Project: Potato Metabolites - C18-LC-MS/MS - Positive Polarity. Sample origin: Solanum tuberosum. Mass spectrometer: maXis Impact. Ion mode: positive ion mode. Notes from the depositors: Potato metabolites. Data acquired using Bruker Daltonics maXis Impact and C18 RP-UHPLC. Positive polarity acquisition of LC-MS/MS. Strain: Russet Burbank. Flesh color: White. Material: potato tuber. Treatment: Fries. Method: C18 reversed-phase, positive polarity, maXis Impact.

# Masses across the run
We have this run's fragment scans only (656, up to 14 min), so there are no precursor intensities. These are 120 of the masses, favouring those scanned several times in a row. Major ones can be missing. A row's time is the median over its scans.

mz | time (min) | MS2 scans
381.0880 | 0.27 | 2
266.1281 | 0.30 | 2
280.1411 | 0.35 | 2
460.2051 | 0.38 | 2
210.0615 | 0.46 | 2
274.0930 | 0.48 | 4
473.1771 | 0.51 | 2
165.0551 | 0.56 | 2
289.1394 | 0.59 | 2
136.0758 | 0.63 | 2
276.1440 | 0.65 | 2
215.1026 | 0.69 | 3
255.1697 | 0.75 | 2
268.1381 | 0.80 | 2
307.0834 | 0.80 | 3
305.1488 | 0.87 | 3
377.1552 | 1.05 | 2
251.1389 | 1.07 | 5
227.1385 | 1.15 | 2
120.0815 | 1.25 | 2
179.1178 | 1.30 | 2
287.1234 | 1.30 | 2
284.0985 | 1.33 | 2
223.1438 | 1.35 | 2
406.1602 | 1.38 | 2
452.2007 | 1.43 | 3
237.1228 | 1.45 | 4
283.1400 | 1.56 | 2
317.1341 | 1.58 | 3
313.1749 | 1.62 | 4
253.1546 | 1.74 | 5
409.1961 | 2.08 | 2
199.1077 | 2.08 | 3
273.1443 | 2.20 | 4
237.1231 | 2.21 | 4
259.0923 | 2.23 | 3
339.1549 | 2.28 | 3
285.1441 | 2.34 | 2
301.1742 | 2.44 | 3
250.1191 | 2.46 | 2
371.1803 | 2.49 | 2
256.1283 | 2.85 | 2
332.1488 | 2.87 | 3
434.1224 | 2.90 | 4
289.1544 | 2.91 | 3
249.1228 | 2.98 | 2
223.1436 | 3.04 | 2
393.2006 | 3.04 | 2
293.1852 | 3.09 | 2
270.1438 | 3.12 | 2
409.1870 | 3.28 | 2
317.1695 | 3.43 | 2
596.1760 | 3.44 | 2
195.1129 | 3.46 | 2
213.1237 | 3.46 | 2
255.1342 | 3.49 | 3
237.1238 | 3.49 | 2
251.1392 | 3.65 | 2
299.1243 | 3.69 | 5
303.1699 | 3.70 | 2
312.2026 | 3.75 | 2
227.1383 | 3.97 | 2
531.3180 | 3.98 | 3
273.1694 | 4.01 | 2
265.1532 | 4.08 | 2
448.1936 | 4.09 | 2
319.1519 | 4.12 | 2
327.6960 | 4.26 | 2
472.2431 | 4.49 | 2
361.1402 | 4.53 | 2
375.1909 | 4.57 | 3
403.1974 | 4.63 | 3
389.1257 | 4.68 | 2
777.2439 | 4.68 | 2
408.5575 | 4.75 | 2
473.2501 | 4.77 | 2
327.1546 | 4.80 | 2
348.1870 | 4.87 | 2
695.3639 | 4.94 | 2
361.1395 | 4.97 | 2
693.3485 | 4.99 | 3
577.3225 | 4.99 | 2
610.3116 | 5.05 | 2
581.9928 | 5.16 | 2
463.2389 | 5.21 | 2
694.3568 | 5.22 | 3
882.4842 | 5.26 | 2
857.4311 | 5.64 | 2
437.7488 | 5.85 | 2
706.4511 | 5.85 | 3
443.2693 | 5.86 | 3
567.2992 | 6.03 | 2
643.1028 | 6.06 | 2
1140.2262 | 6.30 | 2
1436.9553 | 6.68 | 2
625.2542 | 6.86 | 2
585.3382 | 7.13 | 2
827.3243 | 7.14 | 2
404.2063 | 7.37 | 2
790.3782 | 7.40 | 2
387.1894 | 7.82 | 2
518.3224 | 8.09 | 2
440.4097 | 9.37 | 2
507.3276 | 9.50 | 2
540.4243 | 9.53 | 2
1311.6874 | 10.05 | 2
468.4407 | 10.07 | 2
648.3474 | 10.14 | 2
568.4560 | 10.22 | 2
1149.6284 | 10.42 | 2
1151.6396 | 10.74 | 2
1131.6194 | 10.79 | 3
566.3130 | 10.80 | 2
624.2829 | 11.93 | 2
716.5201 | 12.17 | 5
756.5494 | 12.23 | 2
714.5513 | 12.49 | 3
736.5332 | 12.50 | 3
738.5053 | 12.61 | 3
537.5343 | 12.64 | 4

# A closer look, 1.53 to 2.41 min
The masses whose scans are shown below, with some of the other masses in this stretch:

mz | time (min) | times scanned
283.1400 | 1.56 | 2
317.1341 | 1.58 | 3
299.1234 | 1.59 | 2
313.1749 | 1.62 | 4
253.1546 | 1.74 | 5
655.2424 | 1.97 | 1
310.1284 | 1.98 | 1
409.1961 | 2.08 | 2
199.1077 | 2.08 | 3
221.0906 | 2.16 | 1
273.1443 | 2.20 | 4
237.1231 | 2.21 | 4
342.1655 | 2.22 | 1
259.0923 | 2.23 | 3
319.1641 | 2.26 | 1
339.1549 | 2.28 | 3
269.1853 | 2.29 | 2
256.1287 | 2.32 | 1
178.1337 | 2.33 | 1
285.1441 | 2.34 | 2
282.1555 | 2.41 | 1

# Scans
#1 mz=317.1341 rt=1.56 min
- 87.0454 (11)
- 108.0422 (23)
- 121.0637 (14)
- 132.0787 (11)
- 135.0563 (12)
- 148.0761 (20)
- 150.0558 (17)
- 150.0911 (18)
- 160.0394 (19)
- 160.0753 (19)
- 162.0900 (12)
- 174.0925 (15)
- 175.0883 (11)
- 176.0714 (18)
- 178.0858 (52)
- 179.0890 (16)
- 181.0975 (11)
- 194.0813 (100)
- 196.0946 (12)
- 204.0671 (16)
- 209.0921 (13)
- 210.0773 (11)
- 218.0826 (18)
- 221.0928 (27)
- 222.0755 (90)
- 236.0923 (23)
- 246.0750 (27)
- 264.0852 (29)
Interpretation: Ion formula probably C13H21N2O7+.
Annotated peaks: m/z 264.0852 C13H14NO5+ (loss of 2 H2O + NH3); m/z 246.0750 C13H12NO4+; m/z 236.0923 C12H14NO4+; m/z 222.0755 C11H12NO4+; m/z 221.0928 C11H13N2O3+; m/z 218.0826 C12H12NO3+; m/z 210.0773 C10H12NO4+; m/z 209.0921 C10H13N2O3+; m/z 204.0671 C11H10NO3+; m/z 194.0813 C10H12NO3+; m/z 181.0975 C9H13N2O2+; m/z 178.0858 C10H12NO2+; m/z 176.0714 C10H10NO2+; m/z 174.0925 C11H12NO+; m/z 160.0753 C10H10NO+; m/z 160.0394 C9H6NO2+; m/z 150.0911 C9H12NO+; m/z 150.0558 C8H8NO2+; m/z 148.0761 C9H10NO+; m/z 135.0563 C7H7N2O+; m/z 121.0637 C8H9O+

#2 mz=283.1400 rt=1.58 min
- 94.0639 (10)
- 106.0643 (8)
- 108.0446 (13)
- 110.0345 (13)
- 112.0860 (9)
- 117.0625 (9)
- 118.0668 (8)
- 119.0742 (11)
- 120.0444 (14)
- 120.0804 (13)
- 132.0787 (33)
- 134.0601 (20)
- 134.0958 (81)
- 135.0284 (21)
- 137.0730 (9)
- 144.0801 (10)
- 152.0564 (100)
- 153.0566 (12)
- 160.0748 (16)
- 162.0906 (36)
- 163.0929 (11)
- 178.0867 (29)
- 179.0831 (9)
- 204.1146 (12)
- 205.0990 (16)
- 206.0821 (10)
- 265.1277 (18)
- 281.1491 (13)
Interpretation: Ion C12H19N4O4+, likely [M+H]+ of C12H18N4O4; structure open. This scan alone may not settle the call.
Annotated peaks: m/z 265.1277 C12H17N4O3+ (loss of H2O); m/z 206.0821 C11H12NO3+ (loss of CH7N3O); m/z 204.1146 C11H14N3O+ (loss of CH5NO3); m/z 178.0867 C10H12NO2+; m/z 162.0906 C10H12NO+; m/z 153.0566 C11H7N+•; m/z 144.0801 C10H10N+; m/z 134.0958 C9H12N+; m/z 134.0601 C8H8NO+; m/z 120.0804 C8H10N+; m/z 120.0444 C7H6NO+; m/z 119.0742 C8H9N+•; m/z 112.0860 C5H10N3+; m/z 110.0345 C4H4N3O+; m/z 108.0446 C6H6NO+; m/z 106.0643 C7H8N+; m/z 94.0639 C6H8N+

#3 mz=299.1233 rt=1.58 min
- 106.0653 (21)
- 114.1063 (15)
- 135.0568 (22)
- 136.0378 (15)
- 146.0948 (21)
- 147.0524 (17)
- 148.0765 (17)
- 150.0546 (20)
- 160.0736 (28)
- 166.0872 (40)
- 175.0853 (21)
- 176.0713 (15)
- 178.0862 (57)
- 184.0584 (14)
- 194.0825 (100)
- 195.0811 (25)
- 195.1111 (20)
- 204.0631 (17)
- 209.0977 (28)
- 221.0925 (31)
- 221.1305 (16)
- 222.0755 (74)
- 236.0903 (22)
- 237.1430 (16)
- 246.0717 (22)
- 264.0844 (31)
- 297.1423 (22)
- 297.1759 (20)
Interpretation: Ion formula probably C13H19N2O6+.
Annotated peaks: m/z 236.0903 C12H14NO4+ (loss of CH5NO2); m/z 222.0755 C11H12NO4+ (loss of C2H7NO2); m/z 221.0925 C11H13N2O3+ (loss of C2H6O3); m/z 194.0825 C10H12NO3+; m/z 178.0862 C10H12NO2+; m/z 176.0713 C10H10NO2+; m/z 166.0872 C9H12NO2+; m/z 150.0546 C8H8NO2+; m/z 148.0765 C9H10NO+; m/z 106.0653 C7H8N+

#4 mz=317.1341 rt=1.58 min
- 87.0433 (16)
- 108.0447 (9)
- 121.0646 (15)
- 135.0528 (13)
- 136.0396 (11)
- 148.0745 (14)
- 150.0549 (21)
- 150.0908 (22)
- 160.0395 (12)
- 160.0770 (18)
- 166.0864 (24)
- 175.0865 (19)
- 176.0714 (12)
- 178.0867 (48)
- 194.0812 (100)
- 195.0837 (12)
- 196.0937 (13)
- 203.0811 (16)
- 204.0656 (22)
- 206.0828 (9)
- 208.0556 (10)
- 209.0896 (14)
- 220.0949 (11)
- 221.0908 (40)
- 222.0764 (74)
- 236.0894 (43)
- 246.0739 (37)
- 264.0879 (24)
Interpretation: Ion formula probably C13H21N2O7+.
Annotated peaks: m/z 264.0879 C13H14NO5+ (loss of 2 H2O + NH3); m/z 246.0739 C10H14O7+•; m/z 222.0764 C11H12NO4+; m/z 221.0908 C11H13N2O3+; m/z 206.0828 C11H12NO3+; m/z 204.0656 C11H10NO3+; m/z 203.0811 C11H11N2O2+; m/z 194.0812 C10H12NO3+; m/z 178.0867 C10H12NO2+; m/z 176.0714 C10H10NO2+; m/z 175.0865 C10H11N2O+; m/z 166.0864 C9H12NO2+; m/z 160.0770 C10H10NO+; m/z 160.0395 C9H6NO2+; m/z 150.0908 C9H12NO+; m/z 150.0549 C8H8NO2+; m/z 136.0396 C7H6NO2+; m/z 121.0646 C8H9O+; m/z 108.0447 C6H6NO+; m/z 87.0433 C4H7O2+

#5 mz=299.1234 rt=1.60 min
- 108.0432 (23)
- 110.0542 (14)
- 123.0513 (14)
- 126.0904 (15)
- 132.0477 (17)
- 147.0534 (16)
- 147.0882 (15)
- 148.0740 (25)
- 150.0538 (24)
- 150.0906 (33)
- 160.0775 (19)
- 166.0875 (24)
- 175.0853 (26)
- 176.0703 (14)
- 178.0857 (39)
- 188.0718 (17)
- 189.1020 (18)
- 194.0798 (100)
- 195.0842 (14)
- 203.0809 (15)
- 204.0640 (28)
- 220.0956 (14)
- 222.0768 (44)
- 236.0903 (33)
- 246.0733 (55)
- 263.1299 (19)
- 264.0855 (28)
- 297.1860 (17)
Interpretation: Ion formula probably C13H19N2O6+.
Annotated peaks: m/z 264.0855 C13H14NO5+ (loss of H2O + NH3); m/z 236.0903 C12H14NO4+ (loss of CH5NO2); m/z 222.0768 C11H12NO4+ (loss of C2H7NO2); m/z 220.0956 C12H14NO3+ (loss of CH5NO3); m/z 203.0809 C11H11N2O2+; m/z 194.0798 C10H12NO3+; m/z 189.1020 C11H13N2O+; m/z 188.0718 C11H10NO2+; m/z 178.0857 C10H12NO2+; m/z 176.0703 C10H10NO2+; m/z 175.0853 C10H11N2O+; m/z 166.0875 C9H12NO2+; m/z 150.0906 C9H12NO+; m/z 150.0538 C8H8NO2+; m/z 126.0904 C7H12NO+; m/z 108.0432 C6H6NO+

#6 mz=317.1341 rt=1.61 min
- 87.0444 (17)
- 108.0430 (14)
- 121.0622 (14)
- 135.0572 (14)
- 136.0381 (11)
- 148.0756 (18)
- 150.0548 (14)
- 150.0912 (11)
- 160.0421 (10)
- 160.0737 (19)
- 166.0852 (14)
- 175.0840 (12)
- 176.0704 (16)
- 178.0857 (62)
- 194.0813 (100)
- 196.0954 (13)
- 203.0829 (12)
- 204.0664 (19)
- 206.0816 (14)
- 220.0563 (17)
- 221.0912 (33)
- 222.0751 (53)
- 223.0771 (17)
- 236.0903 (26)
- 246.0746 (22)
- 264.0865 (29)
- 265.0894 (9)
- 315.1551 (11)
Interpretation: Ion formula probably C13H21N2O7+.
Annotated peaks: m/z 264.0865 C13H14NO5+ (loss of 2 H2O + NH3); m/z 246.0746 C13H12NO4+; m/z 236.0903 C12H14NO4+; m/z 222.0751 C11H12NO4+; m/z 221.0912 C11H13N2O3+; m/z 206.0816 C11H12NO3+; m/z 204.0664 C11H10NO3+; m/z 203.0829 C11H11N2O2+; m/z 196.0954 C10H14NO3+; m/z 194.0813 C10H12NO3+; m/z 178.0857 C10H12NO2+; m/z 176.0704 C10H10NO2+; m/z 166.0852 C9H12NO2+; m/z 150.0912 C9H12NO+; m/z 150.0548 C8H8NO2+; m/z 148.0756 C9H10NO+; m/z 136.0381 C7H6NO2+; m/z 87.0444 C4H7O2+

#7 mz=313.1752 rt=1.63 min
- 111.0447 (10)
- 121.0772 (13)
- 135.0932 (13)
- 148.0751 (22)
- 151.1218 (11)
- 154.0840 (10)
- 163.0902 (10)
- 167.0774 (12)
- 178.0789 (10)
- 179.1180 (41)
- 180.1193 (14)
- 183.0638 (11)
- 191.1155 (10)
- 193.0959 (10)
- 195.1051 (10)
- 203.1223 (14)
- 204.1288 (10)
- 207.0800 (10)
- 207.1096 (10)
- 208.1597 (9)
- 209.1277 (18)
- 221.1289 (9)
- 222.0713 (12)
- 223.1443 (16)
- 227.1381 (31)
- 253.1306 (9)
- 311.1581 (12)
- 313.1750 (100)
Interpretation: Neutral losses: C6H10O5 to 151.1218. Small ions: 111.0447 C6H7O2+. Candidate ion formulas, none certain: C15H25N2O5+ 0.16. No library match.

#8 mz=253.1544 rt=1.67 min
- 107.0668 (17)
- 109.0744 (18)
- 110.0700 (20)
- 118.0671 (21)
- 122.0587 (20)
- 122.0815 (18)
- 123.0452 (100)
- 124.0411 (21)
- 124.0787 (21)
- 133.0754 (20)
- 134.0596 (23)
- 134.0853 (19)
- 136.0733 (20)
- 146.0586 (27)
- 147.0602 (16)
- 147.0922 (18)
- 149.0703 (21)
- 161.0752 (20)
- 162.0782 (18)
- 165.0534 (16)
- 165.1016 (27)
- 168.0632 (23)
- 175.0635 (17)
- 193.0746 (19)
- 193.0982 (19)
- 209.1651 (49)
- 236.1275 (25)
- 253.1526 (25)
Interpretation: Composition C13H21N2O3+; not identified further. This scan alone may not settle the call.

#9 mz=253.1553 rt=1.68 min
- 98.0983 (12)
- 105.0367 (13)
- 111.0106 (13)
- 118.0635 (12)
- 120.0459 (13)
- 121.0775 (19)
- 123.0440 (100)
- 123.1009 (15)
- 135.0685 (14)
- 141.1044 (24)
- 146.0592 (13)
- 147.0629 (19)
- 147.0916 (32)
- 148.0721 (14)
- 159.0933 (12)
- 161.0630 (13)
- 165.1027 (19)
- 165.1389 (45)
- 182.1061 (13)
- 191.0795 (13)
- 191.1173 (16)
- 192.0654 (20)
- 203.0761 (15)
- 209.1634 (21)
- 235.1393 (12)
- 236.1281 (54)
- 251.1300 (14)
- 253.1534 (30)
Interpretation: Ion formula probably C13H21N2O3+.

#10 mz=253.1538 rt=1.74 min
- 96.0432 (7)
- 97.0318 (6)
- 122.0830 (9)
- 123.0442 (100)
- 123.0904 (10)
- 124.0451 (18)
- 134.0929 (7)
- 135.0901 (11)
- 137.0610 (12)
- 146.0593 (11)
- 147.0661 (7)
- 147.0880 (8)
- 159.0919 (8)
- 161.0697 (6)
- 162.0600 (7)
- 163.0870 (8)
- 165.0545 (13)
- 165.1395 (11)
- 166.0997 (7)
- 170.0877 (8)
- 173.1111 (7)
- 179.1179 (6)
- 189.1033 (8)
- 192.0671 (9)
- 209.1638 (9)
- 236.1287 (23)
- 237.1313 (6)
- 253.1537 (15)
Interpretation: Ion formula probably C13H21N2O3+.
Annotated peaks: m/z 253.1537 C13H21N2O3+ (precursor); m/z 236.1287 C13H18NO3+ (loss of NH3); m/z 209.1638 C12H21N2O+ (loss of CO2); m/z 189.1033 C11H13N2O+; m/z 179.1179 C10H15N2O+ (loss of C3H6O2); m/z 165.1395 C10H17N2+ (loss of C3H4O3); m/z 165.0545 C9H9O3+ (loss of C4H12N2); m/z 163.0870 C9H11N2O+ (loss of C4H10O2); m/z 159.0919 C10H11N2+; m/z 137.0610 C8H9O2+; m/z 123.0442 C7H7O2+; m/z 96.0432 C5H6NO+

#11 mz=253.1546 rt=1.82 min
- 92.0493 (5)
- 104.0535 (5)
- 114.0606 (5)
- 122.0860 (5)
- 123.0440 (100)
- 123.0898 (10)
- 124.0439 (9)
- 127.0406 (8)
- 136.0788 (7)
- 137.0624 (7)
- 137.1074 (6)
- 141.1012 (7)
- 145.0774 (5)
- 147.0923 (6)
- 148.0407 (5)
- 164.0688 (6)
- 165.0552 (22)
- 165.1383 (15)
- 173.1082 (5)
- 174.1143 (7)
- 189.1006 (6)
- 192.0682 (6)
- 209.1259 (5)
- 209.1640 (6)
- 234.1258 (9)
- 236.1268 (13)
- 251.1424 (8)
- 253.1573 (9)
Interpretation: Ion C13H21N2O3+, likely [M+H]+ of C13H20N2O3; structure open.
Annotated peaks: m/z 253.1573 C13H21N2O3+ (precursor); m/z 236.1268 C13H18NO3+ (loss of NH3); m/z 209.1640 C12H21N2O+ (loss of CO2); m/z 173.1082 C11H13N2+; m/z 165.1383 C10H17N2+ (loss of C3H4O3); m/z 165.0552 C9H9O3+ (loss of C4H12N2); m/z 147.0923 C9H11N2+; m/z 141.1012 C7H13N2O+; m/z 137.1074 C8H13N2+; m/z 123.0440 C7H7O2+; m/z 92.0493 C6H6N+
Chance of each structure for C13H20N2O3 [M+H]+: N-(4-aminobutyl)-3-(3,4-dihydroxyphenyl)propanimidic acid, NCCCCNC(=O)CCc1ccc(O)c(O)c1, p=14%; not listed, p=86%

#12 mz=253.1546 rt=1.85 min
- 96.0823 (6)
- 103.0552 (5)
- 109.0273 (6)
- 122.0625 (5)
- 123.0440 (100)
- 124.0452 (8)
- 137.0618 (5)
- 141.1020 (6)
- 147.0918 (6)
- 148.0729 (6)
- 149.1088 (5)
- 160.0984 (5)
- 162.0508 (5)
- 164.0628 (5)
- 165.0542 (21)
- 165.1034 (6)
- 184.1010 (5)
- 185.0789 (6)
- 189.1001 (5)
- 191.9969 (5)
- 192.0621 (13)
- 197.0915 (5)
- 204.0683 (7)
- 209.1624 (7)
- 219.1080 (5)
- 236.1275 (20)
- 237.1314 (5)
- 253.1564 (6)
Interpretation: Ion C13H21N2O3+, likely [M+H]+ of C13H20N2O3; structure open.
Annotated peaks: m/z 253.1564 C13H21N2O3+ (precursor); m/z 236.1275 C13H18NO3+ (loss of NH3); m/z 197.0915 C9H13N2O3+ (loss of C4H8); m/z 165.1034 C9H13N2O+ (loss of C4H8O2); m/z 165.0542 C9H9O3+ (loss of C4H12N2); m/z 147.0918 C9H11N2+; m/z 141.1020 C7H13N2O+; m/z 123.0440 C7H7O2+; m/z 109.0273 C6H5O2+; m/z 103.0552 C8H7+
Chance of each structure for C13H20N2O3 [M+H]+: N-(4-aminobutyl)-3-(3,4-dihydroxyphenyl)propanimidic acid, NCCCCNC(=O)CCc1ccc(O)c(O)c1, p=15%; not listed, p=85%

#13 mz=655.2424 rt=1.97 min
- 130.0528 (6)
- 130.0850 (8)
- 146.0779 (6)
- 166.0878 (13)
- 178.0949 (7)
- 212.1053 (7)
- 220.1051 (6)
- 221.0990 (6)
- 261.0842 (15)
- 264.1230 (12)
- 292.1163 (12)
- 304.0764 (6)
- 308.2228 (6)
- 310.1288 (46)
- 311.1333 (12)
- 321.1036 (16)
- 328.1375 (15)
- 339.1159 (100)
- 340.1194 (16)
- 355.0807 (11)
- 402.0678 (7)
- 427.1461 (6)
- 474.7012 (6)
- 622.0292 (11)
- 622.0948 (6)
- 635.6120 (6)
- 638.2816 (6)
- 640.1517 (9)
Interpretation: Ion formula probably C26H40N4NaO14+. Another ion of the same compound would help confirm this.
Annotated peaks: m/z 402.0678 C15H16NO12+; m/z 310.1288 C15H20NO6+; m/z 308.2228 C18H30NO3+; m/z 264.1230 C14H18NO4+; m/z 220.1051 C9H15N3NaO2+; m/z 212.1053 C12H15NNaO+; m/z 178.0949 C7H13N3NaO+

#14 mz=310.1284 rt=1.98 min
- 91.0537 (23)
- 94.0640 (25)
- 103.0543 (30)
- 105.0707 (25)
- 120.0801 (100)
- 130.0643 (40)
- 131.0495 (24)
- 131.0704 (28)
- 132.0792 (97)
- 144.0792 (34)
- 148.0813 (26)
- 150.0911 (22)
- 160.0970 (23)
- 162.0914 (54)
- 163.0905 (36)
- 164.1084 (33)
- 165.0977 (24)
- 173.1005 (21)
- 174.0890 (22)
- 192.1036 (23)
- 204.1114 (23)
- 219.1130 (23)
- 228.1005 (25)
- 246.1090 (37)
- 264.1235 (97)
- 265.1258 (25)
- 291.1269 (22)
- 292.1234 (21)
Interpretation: Ion C15H20NO6+, likely [M+H]+ of C15H19NO6; structure open. Likely class: Carboxylic acids and derivatives.
Annotated peaks: m/z 264.1235 C14H18NO4+ (loss of CH2O2); m/z 228.1005 C14H14NO2+; m/z 162.0914 C10H12NO+; m/z 160.0970 C7H14NO3+; m/z 150.0911 C9H12NO+; m/z 131.0704 C6H11O3+; m/z 131.0495 C9H7O+; m/z 130.0643 C9H8N+; m/z 120.0801 C8H10N+; m/z 105.0707 C8H9+; m/z 103.0543 C8H7+; m/z 94.0640 C6H8N+; m/z 91.0537 C7H7+

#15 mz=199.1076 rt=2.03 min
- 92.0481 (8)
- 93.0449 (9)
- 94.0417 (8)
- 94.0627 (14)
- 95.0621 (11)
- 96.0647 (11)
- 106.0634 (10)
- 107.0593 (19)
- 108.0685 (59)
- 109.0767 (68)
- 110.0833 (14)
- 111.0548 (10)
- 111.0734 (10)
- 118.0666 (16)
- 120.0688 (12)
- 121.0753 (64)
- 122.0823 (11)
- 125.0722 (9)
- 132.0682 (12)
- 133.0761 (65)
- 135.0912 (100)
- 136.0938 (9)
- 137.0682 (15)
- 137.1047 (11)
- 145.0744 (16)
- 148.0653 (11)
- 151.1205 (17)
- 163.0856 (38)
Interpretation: Ion C9H15N2O3+, likely [M+H]+ of C9H14N2O3; structure open.
Annotated peaks: m/z 163.0856 C9H11N2O+ (loss of 2 H2O); m/z 135.0912 C8H11N2+ (loss of CH2O2 + H2O); m/z 133.0761 C8H9N2+; m/z 132.0682 C8H8N2+•; m/z 125.0722 C6H9N2O+ (loss of C3H6O2); m/z 122.0823 C4H12NO3+ (loss of C5H3N); m/z 121.0753 C7H9N2+ (loss of C2H6O3); m/z 120.0688 C7H8N2+•; m/z 111.0548 C5H7N2O+ (loss of C4H8O2); m/z 109.0767 C6H9N2+ (loss of C3H6O3); m/z 108.0685 C6H8N2+•; m/z 107.0593 C6H7N2+ (loss of C3H8O3); m/z 93.0449 C5H5N2+
Chance of each structure for C9H14N2O3 [M+H]+: 2-Methyl-3-(2',3',4'-trihydroxybutyl)pyrazine, Cc1nccnc1CC(O)C(O)CO, p=36%; 4-(6-methylpyrazin-2-yl)butane-1,2,3-triol, Cc1cncc(CC(O)C(O)CO)n1, p=17%; not listed, p=47%

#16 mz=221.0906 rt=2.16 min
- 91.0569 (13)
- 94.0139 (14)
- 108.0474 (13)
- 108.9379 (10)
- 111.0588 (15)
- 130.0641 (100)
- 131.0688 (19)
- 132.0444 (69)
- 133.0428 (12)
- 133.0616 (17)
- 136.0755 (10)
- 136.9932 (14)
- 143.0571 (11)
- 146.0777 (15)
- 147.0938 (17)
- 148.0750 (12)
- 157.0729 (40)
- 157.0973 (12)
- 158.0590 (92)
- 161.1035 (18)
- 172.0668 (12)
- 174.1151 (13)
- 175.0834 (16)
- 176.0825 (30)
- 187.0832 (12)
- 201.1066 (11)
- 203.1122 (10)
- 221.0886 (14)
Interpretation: Elutes with scan 15, and the two masses fit one molecule, C9H14N2O3, as [M+H]+ there and [M+Na]+ here. The ion is then C9H14N2NaO3+.

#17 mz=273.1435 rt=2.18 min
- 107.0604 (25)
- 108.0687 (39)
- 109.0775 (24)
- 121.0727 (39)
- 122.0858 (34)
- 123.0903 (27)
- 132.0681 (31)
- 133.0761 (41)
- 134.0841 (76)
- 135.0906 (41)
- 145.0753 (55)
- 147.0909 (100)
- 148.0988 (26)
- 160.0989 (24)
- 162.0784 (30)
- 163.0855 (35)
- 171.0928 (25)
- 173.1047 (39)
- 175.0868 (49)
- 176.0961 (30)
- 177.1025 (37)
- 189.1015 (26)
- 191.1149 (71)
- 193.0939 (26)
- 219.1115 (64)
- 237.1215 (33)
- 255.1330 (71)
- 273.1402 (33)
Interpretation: Ion C12H21N2O5+, likely [M+H]+ of C12H20N2O5; structure open. Likely class: Diazines.
Annotated peaks: m/z 255.1330 C12H19N2O4+ (loss of H2O); m/z 219.1115 C12H15N2O2+ (loss of 3 H2O); m/z 189.1015 C11H13N2O+; m/z 177.1025 C10H13N2O+; m/z 175.0868 C10H11N2O+; m/z 171.0928 C11H11N2+; m/z 163.0855 C9H11N2O+; m/z 162.0784 C9H10N2O+•; m/z 160.0989 C10H12N2+•; m/z 148.0988 C9H12N2+•; m/z 147.0909 C9H11N2+; m/z 145.0753 C9H9N2+; m/z 135.0906 C8H11N2+; m/z 134.0841 C8H10N2+•; m/z 133.0761 C8H9N2+; m/z 132.0681 C8H8N2+•; m/z 108.0687 C6H8N2+•; m/z 107.0604 C6H7N2+
Chance of each structure for C12H20N2O5 [M+H]+: 4-[5-(3,4-dihydroxybutyl)pyrazin-2-yl]butane-1,2,3-triol, OCC(O)CCc1cnc(CC(O)C(O)CO)cn1, p=18%; not listed, p=82%

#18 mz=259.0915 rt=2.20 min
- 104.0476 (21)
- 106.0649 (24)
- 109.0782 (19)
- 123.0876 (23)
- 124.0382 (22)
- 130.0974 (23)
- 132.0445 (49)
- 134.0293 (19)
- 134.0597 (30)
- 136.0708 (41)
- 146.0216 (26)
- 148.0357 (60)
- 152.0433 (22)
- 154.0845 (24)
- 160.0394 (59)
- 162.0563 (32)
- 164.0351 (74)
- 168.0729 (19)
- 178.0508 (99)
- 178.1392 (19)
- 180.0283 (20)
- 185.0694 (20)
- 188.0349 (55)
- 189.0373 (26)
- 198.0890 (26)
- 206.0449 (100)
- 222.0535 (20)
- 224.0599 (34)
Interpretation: Ion formula probably C10H15N2O6+.
Annotated peaks: m/z 206.0449 C10H8NO4+ (loss of 2 H2O + NH3); m/z 188.0349 C10H6NO3+; m/z 185.0694 C8H11NO4+•; m/z 180.0283 C8H6NO4+; m/z 178.0508 C9H8NO3+; m/z 164.0351 C8H6NO3+; m/z 160.0394 C9H6NO2+; m/z 134.0597 C8H8NO+; m/z 132.0445 C8H6NO+; m/z 124.0382 C6H6NO2+; m/z 106.0649 C7H8N+

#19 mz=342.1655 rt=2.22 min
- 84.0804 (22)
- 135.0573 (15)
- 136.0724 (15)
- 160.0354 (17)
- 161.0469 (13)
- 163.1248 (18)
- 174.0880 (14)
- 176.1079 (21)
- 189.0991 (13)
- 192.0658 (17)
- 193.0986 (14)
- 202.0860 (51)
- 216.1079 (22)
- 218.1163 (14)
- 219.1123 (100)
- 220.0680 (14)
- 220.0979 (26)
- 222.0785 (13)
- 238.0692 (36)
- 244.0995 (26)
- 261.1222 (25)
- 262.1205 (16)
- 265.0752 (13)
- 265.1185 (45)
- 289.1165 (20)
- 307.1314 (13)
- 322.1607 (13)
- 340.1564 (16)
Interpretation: Neutral losses: HF to 322.1607. Small ions: 84.0804 C5H10N+. Candidate ion formulas, none certain: C15H24N3O6+ 0.24. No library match.

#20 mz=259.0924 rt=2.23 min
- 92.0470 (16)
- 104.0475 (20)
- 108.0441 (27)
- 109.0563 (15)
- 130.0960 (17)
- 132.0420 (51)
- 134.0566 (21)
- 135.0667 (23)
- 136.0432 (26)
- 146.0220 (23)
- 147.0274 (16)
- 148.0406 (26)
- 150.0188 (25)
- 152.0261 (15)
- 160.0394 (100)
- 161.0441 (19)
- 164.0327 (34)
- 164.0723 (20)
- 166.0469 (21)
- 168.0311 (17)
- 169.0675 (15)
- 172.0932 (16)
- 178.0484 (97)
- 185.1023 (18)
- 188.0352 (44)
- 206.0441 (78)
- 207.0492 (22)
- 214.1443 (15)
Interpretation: Ion C10H15N2O6+, likely [M+NH4]+ of C10H11NO6; structure open.
Annotated peaks: m/z 206.0441 C10H8NO4+ (loss of 2 H2O + NH3); m/z 188.0352 C10H6NO3+; m/z 160.0394 C9H6NO2+; m/z 150.0188 C7H4NO3+; m/z 148.0406 C8H6NO2+; m/z 135.0667 C8H9NO+•; m/z 108.0441 C6H6NO+

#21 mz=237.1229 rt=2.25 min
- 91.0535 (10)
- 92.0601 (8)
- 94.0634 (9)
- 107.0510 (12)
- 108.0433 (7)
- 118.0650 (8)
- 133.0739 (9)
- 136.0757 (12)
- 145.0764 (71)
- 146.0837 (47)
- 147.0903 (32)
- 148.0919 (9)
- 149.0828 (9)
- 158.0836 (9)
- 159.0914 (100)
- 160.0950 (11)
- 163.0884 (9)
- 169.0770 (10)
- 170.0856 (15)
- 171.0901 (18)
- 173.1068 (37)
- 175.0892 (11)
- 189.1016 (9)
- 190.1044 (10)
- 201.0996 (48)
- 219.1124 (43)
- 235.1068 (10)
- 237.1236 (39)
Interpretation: Comes out with scan 17, and the two masses fit one molecule, C12H20N2O5, as [M+H]+ there and [M+H-2H2O]+ here. So this ion is probably C12H17N2O3+.
Annotated peaks: m/z 237.1236 C12H17N2O3+ (precursor); m/z 219.1124 C12H15N2O2+ (loss of H2O); m/z 189.1016 C11H13N2O+ (loss of CH4O2); m/z 173.1068 C11H13N2+ (loss of CH2O2 + H2O); m/z 169.0770 C11H9N2+; m/z 159.0914 C10H11N2+ (loss of C2H6O3); m/z 146.0837 C9H10N2+•; m/z 145.0764 C9H9N2+ (loss of C3H8O3); m/z 136.0757 C8H10NO+; m/z 118.0650 C8H8N+; m/z 108.0433 C6H6NO+; m/z 91.0535 C7H7+

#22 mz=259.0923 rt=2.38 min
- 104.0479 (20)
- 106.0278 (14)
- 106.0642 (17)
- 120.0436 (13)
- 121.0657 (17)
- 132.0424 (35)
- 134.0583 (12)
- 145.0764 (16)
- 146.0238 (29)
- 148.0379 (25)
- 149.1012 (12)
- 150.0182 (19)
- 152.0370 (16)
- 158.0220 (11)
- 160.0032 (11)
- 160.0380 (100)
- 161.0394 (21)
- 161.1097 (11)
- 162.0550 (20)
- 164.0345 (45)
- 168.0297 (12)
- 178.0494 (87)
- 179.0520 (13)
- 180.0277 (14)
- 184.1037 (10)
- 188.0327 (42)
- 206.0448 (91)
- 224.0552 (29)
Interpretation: Composition C10H15N2O6+; not identified further.
Annotated peaks: m/z 224.0552 C10H10NO5+ (loss of H2O + NH3); m/z 206.0448 C10H8NO4+ (loss of 2 H2O + NH3); m/z 188.0327 C7H8O6+•; m/z 178.0494 C9H8NO3+; m/z 168.0297 C7H6NO4+ (loss of C3H9NO2); m/z 164.0345 C8H6NO3+; m/z 162.0550 C9H8NO2+; m/z 158.0220 C6H6O5+•; m/z 150.0182 C7H4NO3+; m/z 145.0764 C9H9N2+; m/z 121.0657 C8H9O+; m/z 120.0436 C7H6NO+; m/z 106.0642 C7H8N+; m/z 106.0278 C6H4NO+

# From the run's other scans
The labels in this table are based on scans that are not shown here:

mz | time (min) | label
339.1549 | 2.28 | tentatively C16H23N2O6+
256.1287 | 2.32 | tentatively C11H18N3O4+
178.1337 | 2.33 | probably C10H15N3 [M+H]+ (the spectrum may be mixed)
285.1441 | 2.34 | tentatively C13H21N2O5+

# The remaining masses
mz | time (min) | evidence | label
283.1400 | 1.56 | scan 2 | probably C12H18N4O4 [M+H]+
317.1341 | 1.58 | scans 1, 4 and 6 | tentatively C13H21N2O7+
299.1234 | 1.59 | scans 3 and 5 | tentatively C13H19N2O6+
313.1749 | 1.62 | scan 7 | not assigned
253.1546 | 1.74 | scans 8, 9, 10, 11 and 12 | probably C13H20N2O3 [M+H]+
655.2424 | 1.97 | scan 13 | tentatively C26H40N4NaO14+
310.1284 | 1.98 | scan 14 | probably C15H19NO6 [M+H]+
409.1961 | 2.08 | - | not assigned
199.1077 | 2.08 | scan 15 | probably C9H14N2O3 [M+H]+
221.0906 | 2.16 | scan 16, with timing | probably [M+Na]+ of the molecule that gives 199.1077 (C9H14N2O3)
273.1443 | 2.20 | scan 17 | probably C12H20N2O5 [M+H]+
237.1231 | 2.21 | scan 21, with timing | probably [M+H-2H2O]+ of the molecule that gives 273.1443 (C12H20N2O5)
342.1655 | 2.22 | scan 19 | not assigned
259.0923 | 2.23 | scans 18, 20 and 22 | probably C10H11NO6 [M+NH4]+
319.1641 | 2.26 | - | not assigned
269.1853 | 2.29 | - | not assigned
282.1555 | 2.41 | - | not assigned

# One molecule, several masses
- At 2.08 min, 2 masses probably come from one molecule, C9H14N2O3: 199.1077 [M+H]+ and 221.0906 [M+Na]+.
- At 2.20 min, 2 masses probably come from one molecule, C12H20N2O5: 273.1443 [M+H]+ and 237.1231 [M+H-2H2O]+.